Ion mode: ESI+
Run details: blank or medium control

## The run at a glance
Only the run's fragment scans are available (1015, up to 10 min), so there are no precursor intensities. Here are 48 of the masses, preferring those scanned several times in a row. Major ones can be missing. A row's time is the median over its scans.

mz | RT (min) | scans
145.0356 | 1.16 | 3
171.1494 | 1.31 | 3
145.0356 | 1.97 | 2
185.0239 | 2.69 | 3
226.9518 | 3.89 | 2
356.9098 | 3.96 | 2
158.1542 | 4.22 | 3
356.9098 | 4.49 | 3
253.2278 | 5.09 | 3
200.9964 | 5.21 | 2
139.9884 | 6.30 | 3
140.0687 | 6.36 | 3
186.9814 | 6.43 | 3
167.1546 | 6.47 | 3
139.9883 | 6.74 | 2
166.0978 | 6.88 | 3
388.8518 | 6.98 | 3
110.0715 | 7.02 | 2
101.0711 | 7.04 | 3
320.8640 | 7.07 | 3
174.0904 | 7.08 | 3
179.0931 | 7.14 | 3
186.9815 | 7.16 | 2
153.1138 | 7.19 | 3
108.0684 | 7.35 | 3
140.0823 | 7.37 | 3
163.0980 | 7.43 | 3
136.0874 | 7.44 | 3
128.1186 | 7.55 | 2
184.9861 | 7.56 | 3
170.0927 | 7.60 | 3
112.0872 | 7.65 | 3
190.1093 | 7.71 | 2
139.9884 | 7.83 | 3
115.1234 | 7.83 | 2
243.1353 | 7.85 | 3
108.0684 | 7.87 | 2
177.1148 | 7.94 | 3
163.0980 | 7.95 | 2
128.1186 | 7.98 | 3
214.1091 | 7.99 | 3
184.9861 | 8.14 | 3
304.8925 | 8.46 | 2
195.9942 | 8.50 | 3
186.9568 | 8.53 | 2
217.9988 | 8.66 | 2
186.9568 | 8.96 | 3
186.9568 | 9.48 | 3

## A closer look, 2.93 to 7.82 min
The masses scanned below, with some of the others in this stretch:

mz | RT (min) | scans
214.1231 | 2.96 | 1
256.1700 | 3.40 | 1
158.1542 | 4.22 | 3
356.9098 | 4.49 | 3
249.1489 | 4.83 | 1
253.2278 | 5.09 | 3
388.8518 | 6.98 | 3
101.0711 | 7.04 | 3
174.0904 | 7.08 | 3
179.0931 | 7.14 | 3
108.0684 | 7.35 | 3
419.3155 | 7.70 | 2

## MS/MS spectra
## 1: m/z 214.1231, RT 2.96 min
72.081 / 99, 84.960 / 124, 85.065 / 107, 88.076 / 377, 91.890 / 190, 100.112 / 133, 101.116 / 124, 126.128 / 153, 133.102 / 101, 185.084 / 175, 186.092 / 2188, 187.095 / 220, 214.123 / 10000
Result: Composition C14H16NO+; not identified further.
Peak formulas, by exact mass: 72.081 C4H10N+ (C10H6O lost) | 85.065 C5H9O+ (C9H7N lost) | 88.076 C4H10NO+ (C10H6 lost) | 133.102 C10H13+ (C4H3NO lost) | 186.092 C12H12NO+ (C2H4 lost) | 214.123 C14H16NO+ (precursor)

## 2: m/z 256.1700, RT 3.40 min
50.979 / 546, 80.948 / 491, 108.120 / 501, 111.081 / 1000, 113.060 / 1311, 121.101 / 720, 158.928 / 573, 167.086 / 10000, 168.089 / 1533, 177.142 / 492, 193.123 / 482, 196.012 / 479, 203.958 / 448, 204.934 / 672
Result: Composition C17H22NO+; not identified further. Likely class: Benzene and substituted derivatives.
Peak formulas, by exact mass: 111.081 C7H11O+ (C10H11N lost) | 121.101 C9H13+ (C8H9NO lost) | 167.086 C13H11+ (C4H11NO lost)

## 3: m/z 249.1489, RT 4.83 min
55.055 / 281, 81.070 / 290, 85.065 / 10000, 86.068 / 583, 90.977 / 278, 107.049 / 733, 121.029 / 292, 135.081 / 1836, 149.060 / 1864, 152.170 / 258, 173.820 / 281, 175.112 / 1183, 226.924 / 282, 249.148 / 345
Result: Composition C15H21O3+; not identified further.
Ranked candidates for C15H20O3 [M+H]+: 0.08 1-(4-ethoxyphenyl)-2-(1-methoxycyclobutyl)ethanone, CCOc1ccc(C(=O)CC2(OC)CCC2)cc1 | 0.05 1-(4-ethoxyphenyl)-2-(oxan-2-yl)ethanone, CCOc1ccc(C(=O)CC2CCCCO2)cc1 | 0.87 none of these
Peak formulas, by exact mass: 85.065 C5H9O+ (C10H12O2 lost) | 107.049 C7H7O+ (C8H14O2 lost) | 135.081 C9H11O+ (C6H10O2 lost) | 149.060 C9H9O2+ (C6H12O lost) | 175.112 C12H15O+ (C3H6O2 lost) | 249.148 C15H21O3+ (precursor)

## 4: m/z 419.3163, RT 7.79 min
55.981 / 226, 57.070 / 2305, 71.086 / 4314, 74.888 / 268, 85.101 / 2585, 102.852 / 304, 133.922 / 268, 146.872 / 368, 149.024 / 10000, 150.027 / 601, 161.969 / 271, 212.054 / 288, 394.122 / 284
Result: C26H43O4+ fits the precursor's mass; [M+H]+ of C26H42O4. Structure not assigned.
Peak formulas, by exact mass: 57.070 C4H9+ | 71.086 C5H11+ | 85.101 C6H13+ | 149.024 C8H5O3+

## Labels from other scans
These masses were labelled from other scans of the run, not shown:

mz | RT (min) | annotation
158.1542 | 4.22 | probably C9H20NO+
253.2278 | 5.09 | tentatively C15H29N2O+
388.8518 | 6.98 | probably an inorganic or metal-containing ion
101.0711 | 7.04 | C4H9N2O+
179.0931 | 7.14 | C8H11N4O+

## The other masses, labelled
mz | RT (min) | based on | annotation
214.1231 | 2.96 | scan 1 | C14H16NO+
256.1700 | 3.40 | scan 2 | C17H22NO+
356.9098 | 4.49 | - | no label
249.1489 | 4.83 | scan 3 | C15H21O3+
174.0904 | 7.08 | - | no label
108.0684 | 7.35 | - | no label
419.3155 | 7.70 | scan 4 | probably C26H42O4 [M+H]+